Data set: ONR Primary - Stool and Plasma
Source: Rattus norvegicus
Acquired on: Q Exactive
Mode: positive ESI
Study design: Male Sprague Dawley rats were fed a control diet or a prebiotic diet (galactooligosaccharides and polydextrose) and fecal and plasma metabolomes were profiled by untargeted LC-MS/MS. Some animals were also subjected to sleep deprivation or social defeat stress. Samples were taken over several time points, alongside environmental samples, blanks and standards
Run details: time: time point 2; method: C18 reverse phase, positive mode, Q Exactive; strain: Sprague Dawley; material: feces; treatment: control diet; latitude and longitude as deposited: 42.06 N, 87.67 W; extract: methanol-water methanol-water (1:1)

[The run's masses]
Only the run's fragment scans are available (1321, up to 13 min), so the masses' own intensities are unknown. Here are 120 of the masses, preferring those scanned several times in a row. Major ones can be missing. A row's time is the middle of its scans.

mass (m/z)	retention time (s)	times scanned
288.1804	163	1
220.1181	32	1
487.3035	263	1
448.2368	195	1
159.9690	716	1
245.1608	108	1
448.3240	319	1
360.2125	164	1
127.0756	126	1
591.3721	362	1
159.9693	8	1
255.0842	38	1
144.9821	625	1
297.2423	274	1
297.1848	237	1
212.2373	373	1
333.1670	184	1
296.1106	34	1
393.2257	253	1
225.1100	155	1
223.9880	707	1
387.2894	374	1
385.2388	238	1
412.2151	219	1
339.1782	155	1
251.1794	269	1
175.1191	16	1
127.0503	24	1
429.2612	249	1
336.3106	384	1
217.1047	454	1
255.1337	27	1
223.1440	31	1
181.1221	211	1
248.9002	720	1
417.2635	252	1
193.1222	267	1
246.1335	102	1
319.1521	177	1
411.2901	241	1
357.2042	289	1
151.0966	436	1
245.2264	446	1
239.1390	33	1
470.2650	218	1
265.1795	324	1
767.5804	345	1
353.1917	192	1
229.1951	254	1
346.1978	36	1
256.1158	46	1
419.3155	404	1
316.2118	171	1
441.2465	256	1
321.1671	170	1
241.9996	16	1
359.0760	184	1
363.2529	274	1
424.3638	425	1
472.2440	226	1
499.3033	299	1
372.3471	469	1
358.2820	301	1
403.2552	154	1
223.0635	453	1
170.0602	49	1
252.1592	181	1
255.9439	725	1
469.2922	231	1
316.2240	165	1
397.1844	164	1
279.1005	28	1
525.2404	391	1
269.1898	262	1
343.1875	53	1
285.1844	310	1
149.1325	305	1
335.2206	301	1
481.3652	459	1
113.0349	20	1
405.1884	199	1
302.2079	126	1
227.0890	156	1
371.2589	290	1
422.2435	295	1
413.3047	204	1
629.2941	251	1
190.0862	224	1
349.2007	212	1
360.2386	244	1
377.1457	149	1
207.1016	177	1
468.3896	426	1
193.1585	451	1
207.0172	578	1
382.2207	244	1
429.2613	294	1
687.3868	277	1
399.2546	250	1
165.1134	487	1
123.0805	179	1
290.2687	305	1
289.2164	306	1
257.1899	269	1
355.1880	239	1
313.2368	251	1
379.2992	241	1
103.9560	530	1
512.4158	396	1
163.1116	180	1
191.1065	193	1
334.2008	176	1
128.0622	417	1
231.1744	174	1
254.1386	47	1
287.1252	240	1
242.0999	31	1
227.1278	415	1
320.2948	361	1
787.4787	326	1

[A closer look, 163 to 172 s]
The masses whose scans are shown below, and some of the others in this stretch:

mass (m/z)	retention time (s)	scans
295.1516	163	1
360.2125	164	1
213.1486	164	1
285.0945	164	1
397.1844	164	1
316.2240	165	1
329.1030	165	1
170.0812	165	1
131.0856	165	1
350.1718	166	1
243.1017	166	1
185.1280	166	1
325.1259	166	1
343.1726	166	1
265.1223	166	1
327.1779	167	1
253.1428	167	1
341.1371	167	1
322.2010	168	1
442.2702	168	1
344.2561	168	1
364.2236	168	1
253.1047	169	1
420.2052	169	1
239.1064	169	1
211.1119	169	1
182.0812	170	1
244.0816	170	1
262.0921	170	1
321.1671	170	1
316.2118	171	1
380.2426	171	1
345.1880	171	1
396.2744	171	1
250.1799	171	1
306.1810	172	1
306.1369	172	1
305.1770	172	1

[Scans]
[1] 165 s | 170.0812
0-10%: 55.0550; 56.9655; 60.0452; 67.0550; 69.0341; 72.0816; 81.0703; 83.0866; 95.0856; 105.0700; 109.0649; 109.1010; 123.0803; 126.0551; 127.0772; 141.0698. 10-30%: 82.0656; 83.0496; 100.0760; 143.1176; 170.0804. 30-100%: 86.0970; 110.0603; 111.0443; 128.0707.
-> Composition C8H12NO3+; not identified further. Estimated probability 1.00.
Assigned peaks: 55.0550: C4H7+; 60.0452: C2H6NO+; 67.0550: C5H7+; 69.0341: C4H5O+; 72.0816: C4H10N+ loss of C4H2O3; 81.0703: C6H9+ loss of C2H3NO3; 82.0656: C5H8N+ loss of C3H4O3; 83.0496: C5H7O+ loss of C3H5NO2; 83.0866: C6H11+ loss of C2HNO3; 86.0970: C5H12N+ loss of C3O3; 95.0856: C7H11+ loss of CHNO3; 100.0760: C5H10NO+ loss of C3H2O2; 109.0649: C7H9O+ loss of CH3NO2; 110.0603: C6H8NO+ loss of C2H4O2; 111.0443: C6H7O2+ loss of C2H5NO; 126.0551: C6H8NO2+ loss of C2H4O; 128.0707: C6H10NO2+ loss of C2H2O; 170.0804: precursor

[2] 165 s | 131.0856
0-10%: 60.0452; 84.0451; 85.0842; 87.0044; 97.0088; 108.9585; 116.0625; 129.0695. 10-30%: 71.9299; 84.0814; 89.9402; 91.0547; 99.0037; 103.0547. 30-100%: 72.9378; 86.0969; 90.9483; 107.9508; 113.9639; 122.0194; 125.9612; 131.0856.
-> Precursor loses C2H4 to 103.0547. Fragments with one fitting formula: 103.0547 C8H7+, 91.0547 C7H7+.

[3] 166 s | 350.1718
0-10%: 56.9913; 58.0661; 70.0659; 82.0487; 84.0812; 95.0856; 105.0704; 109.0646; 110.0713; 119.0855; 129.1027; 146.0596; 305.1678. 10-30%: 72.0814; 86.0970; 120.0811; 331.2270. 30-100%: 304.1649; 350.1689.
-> Fragments with one fitting formula: 129.1027 C6H13N2O+, 120.0811 C8H10N+, 119.0855 C9H11+, 110.0713 C5H8N3+, 109.0646 C7H9O+, 105.0704 C8H9+, 95.0856 C7H11+, 86.0970 C5H12N+, 84.0812 C5H10N+, 72.0814 C4H10N+.

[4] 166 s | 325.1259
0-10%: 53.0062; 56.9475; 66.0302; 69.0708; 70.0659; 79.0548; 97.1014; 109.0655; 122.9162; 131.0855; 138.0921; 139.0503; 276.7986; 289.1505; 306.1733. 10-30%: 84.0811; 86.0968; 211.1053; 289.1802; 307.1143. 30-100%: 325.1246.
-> Precursor loses HCl to 289.1505. Fragments with one fitting formula: 139.0503 C6H7N2O2+, 138.0921 C8H12NO+, 131.0855 C10H11+, 109.0655 C7H9O+, 97.1014 C7H13+, 86.0968 C5H12N+, 84.0811 C5H10N+, 79.0548 C6H7+.

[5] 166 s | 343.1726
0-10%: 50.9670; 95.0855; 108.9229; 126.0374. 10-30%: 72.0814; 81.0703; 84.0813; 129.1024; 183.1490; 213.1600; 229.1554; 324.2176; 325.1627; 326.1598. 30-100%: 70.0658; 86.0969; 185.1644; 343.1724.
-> Formula candidates: C13H23N6O5+, score 0.84. The first would be C13H22N6O5 as [M+H]+. Assuming C13H23N6O5+: assigned ions: 325.1627 C13H21N6O4+, 229.1554 C11H21N2O3+, 213.1600 C11H21N2O2+, 185.1644 C10H21N2O+, 183.1490 C10H19N2O+, 129.1024 C6H13N2O+, 95.0855 C7H11+, 86.0969 C5H12N+, 84.0813 C5H10N+, 81.0703 C6H9+, 72.0814 C4H10N+, 70.0658 C4H8N+. Precursor loses H2O to 325.1627.

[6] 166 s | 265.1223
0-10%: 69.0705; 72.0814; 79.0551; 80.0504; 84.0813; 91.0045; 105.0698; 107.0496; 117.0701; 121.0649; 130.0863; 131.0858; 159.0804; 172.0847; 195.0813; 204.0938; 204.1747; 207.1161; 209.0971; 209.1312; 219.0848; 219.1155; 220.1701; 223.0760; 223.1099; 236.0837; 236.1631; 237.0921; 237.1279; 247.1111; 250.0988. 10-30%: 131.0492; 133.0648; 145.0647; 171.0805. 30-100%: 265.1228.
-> Level 4: C18H17O2+.
Assigned peaks: 69.0705: C5H9+; 79.0551: C6H7+; 105.0698: C8H9+; 107.0496: C7H7O+; 117.0701: C9H9+; 121.0649: C8H9O+; 131.0492: C9H7O+; 131.0858: C10H11+; 133.0648: C9H9O+; 145.0647: C10H9O+; 159.0804: C11H11O+; 171.0805: C12H11O+ loss of C6H6O; 195.0813: C14H11O+ loss of C4H6O; 209.0971: C15H13O+ loss of C3H4O; 223.0760: C15H11O2+ loss of C3H6; 236.0837: C16H12O2+•; 237.0921: C16H13O2+ loss of C2H4; 237.1279: C17H17O+ loss of CO; 265.1228: precursor

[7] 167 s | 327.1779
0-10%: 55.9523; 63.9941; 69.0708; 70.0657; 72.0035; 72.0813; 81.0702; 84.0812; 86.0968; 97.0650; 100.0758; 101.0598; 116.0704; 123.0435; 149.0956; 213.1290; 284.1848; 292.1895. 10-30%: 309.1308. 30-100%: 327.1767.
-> Fragments with one fitting formula: 116.0704 C5H10NO2+, 101.0598 C5H9O2+, 100.0758 C5H10NO+, 97.0650 C6H9O+, 86.0968 C5H12N+, 84.0812 C5H10N+, 81.0702 C6H9+, 72.0813 C4H10N+, 70.0657 C4H8N+.

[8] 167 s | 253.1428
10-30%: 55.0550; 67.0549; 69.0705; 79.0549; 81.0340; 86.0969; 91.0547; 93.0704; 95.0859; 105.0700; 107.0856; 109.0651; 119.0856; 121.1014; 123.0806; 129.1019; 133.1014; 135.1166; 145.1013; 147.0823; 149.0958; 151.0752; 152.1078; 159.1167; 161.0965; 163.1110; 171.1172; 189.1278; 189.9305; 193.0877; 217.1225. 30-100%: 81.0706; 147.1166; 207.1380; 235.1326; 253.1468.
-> Precursor loses H2O to 235.1326, 2 H2O to 217.1225, CH2O2 to 207.1380, CH2O2 + H2O to 189.1278. Fragments with one fitting formula: 159.1167 C12H15+, 145.1013 C11H13+, 133.1014 C10H13+, 123.0806 C8H11O+, 121.1014 C9H13+, 119.0856 C9H11+, 109.0651 C7H9O+, 107.0856 C8H11+, 105.0700 C8H9+, 95.0859 C7H11+, 93.0704 C7H9+, 91.0547 C7H7+, 86.0969 C5H12N+, 81.0706 C6H9+, 81.0340 C5H5O+, 79.0549 C6H7+, 69.0705 C5H9+.

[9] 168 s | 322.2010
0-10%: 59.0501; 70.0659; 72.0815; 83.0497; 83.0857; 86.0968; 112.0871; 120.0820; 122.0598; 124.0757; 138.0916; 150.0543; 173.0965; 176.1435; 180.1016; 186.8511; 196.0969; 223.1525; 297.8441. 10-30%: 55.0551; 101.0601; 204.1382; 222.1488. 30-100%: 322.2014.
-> Composition C18H28NO4+; not identified further. Estimated probability 1.00.
Assigned peaks: 55.0551: C4H7+; 59.0501: C3H7O+; 70.0659: C4H8N+; 72.0815: C4H10N+; 83.0497: C5H7O+; 83.0857: C6H11+; 86.0968: C5H12N+; 101.0601: C5H9O2+; 120.0820: C8H10N+; 122.0598: C7H8NO+; 124.0757: C7H10NO+; 138.0916: C8H12NO+; 173.0965: C12H13O+; 176.1435: C12H18N+; 180.1016: C10H14NO2+; 196.0969: C10H14NO3+; 204.1382: C13H18NO+; 222.1488: C13H20NO2+; 322.2014: precursor

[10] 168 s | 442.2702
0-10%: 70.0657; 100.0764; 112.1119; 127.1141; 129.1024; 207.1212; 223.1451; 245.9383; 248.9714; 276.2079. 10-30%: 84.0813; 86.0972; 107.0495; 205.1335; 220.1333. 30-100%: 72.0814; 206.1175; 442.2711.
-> Ion C25H36N3O4+, likely [M+H]+ of C25H35N3O4; structure open. Estimated probability 0.94. Likely class: Phenols.
Candidates for C25H35N3O4 [M+H]+, with the chance of each: NCCCCN(CCCNC(=O)CCc1ccc(O)cc1)C(=O)CCc1ccc(O)cc1 (in silico), p=17%; O=C(CCc1ccc(O)cc1)NCCCCNCCCNC(=O)CCc1ccc(O)cc1 (in silico), p=3%; not listed, p=80%
Assigned peaks: 70.0657: C4H8N+; 72.0814: C4H10N+; 84.0813: C5H10N+; 86.0972: C5H12N+; 100.0764: C5H10NO+; 107.0495: C7H7O+; 112.1119: C7H14N+; 129.1024: C6H13N2O+; 205.1335: C12H17N2O+; 206.1175: C12H16NO2+; 220.1333: C13H18NO2+; 223.1451: C12H19N2O2+; 276.2079: C16H26N3O+; 442.2711: precursor

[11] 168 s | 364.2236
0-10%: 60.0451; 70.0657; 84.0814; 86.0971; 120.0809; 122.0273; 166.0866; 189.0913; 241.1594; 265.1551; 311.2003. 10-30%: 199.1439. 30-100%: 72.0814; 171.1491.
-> Likely Val-Val-Phe, CC(C)C(N)C(=O)NC(C(=O)NC(Cc1ccccc1)C(=O)O)C(C)C or a close isomer (C19H29N3O4, [M+H]+). Estimated probability 0.74. Likely class: Polypeptides.
Assigned peaks: 60.0451: C2H6NO+; 70.0657: C4H8N+; 72.0814: C4H10N+; 84.0814: C5H10N+; 86.0971: C5H12N+; 120.0809: C8H10N+; 166.0866: C9H12NO2+; 171.1491: C9H19N2O+; 189.0913: C12H13O2+; 199.1439: C10H19N2O2+; 241.1594: C17H21O+; 265.1551: C14H21N2O3+ loss of C5H9NO

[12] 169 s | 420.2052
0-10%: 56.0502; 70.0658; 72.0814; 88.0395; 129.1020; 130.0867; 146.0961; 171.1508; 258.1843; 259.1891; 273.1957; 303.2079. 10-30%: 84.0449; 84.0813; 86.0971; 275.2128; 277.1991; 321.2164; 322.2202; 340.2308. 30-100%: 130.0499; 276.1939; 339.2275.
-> Fragments with one fitting formula: 130.0499 C5H8NO3+, 86.0971 C5H12N+, 84.0813 C5H10N+, 84.0449 C4H6NO+, 72.0814 C4H10N+, 70.0658 C4H8N+.

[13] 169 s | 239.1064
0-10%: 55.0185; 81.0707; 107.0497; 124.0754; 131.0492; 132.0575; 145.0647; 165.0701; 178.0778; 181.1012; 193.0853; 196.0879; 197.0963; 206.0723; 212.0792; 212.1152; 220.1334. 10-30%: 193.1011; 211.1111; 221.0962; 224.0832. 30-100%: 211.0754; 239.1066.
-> Composition C16H15O2+; not identified further. Estimated probability 1.00.
Assigned peaks: 55.0185: C3H3O+; 81.0707: C6H9+; 107.0497: C7H7O+; 131.0492: C9H7O+; 145.0647: C10H9O+ loss of C6H6O; 165.0701: C13H9+ loss of C3H6O2; 181.1012: C14H13+ loss of C2H2O2; 193.1011: C15H13+ loss of CH2O2; 196.0879: C14H12O+•; 197.0963: C14H13O+ loss of C2H2O; 206.0723: C15H10O+•; 211.0754: C14H11O2+ loss of C2H4; 221.0962: C16H13O+ loss of H2O; 224.0832: C15H12O2+•; 239.1066: precursor

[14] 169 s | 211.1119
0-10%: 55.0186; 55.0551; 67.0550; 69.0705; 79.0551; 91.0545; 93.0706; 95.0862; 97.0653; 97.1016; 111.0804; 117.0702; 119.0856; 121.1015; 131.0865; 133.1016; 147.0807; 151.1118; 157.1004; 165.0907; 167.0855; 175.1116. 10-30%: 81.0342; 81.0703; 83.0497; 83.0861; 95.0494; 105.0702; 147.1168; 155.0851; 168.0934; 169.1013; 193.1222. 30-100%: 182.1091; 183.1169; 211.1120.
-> Composition C15H15O+; not identified further. Estimated probability 0.92.
Assigned peaks: 55.0186: C3H3O+; 55.0551: C4H7+; 67.0550: C5H7+; 69.0705: C5H9+; 79.0551: C6H7+; 81.0342: C5H5O+; 81.0703: C6H9+; 83.0497: C5H7O+; 91.0545: C7H7+; 93.0706: C7H9+; 95.0494: C6H7O+; 95.0862: C7H11+; 97.0653: C6H9O+; 105.0702: C8H9+; 111.0804: C7H11O+; 117.0702: C9H9+ loss of C6H6O; 119.0856: C9H11+ loss of C6H4O; 131.0865: C10H11+ loss of C5H4O; 147.0807: C10H11O+ loss of C5H4; 155.0851: C12H11+ loss of C3H4O; 167.0855: C13H11+ loss of C2H4O; 168.0934: C13H12+•; 169.1013: C13H13+ loss of C2H2O; 182.1091: C14H14+•; 183.1169: C14H15+ loss of CO; 211.1120: precursor

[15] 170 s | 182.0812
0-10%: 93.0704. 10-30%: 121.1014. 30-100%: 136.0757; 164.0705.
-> Ion C9H12NO3+, likely [M+H]+ of C9H11NO3; structure open. Estimated probability 0.87.
Assigned peaks: 93.0704: C7H9+ loss of C2H3NO3; 136.0757: C8H10NO+ loss of CH2O2; 164.0705: C9H10NO2+ loss of H2O

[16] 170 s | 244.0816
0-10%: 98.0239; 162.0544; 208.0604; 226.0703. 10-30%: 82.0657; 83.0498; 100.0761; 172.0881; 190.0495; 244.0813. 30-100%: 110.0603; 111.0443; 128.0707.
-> Composition C10H14NO6+; not identified further. Estimated probability 0.99.
Assigned peaks: 82.0657: C5H8N+; 83.0498: C5H7O+; 98.0239: C4H4NO2+; 100.0761: C5H10NO+; 110.0603: C6H8NO+; 111.0443: C6H7O2+; 128.0707: C6H10NO2+; 162.0544: C9H8NO2+; 190.0495: C10H8NO3+ loss of 3 H2O; 208.0604: C10H10NO4+ loss of 2 H2O; 244.0813: precursor

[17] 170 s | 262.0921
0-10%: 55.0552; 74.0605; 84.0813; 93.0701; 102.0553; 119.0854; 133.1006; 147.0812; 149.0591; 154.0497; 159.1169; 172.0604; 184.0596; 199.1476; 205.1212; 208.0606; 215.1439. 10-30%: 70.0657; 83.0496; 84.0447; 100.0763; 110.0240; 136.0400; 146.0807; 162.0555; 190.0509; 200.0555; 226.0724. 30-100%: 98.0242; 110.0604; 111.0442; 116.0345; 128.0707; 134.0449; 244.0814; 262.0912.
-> Composition C10H16NO7+; not identified further. Estimated probability 0.99.
Assigned peaks: 55.0552: C4H7+; 70.0657: C4H8N+; 74.0605: C3H8NO+; 83.0496: C5H7O+; 84.0447: C4H6NO+; 84.0813: C5H10N+; 93.0701: C7H9+; 98.0242: C4H4NO2+; 100.0763: C5H10NO+; 102.0553: C4H8NO2+; 110.0240: C5H4NO2+; 110.0604: C6H8NO+; 111.0442: C6H7O2+; 116.0345: C4H6NO3+; 119.0854: C9H11+; 128.0707: C6H10NO2+; 134.0449: C4H8NO4+; 136.0400: C7H6NO2+; 146.0807: C6H12NO3+; 149.0591: C9H9O2+; 154.0497: C7H8NO3+; 162.0555: C9H8NO2+; 172.0604: C7H10NO4+ loss of C3H6O3; 190.0509: C10H8NO3+; 200.0555: C8H10NO5+ loss of C2H6O2; 208.0606: C10H10NO4+ loss of 3 H2O; 226.0724: C10H12NO5+ loss of 2 H2O; 244.0814: C10H14NO6+ loss of H2O; 262.0912: precursor

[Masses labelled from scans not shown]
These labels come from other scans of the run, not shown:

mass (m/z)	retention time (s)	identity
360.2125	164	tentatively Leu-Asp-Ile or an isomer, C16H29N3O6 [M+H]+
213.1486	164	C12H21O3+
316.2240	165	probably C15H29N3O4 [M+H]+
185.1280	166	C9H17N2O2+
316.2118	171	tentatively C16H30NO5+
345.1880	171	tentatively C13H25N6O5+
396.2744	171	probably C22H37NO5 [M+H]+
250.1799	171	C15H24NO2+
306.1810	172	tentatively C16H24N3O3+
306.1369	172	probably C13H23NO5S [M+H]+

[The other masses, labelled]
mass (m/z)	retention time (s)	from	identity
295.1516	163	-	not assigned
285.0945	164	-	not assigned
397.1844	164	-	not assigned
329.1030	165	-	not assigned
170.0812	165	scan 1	C8H12NO3+
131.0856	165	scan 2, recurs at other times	not assigned (perhaps background, or a peak's tail)
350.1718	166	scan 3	not assigned
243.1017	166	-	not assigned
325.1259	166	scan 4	not assigned
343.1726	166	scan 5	not assigned
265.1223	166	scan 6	C18H17O2+
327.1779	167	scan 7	not assigned
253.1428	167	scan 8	not assigned
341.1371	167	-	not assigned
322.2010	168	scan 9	C18H28NO4+
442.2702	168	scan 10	probably C25H35N3O4 [M+H]+
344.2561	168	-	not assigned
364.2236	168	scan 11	likely Val-Val-Phe or an isomer, C19H29N3O4 [M+H]+
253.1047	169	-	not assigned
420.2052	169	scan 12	not assigned
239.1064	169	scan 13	C16H15O2+
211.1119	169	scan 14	C15H15O+
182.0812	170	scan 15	probably C9H11NO3 [M+H]+
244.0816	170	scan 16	C10H14NO6+
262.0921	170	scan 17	C10H16NO7+
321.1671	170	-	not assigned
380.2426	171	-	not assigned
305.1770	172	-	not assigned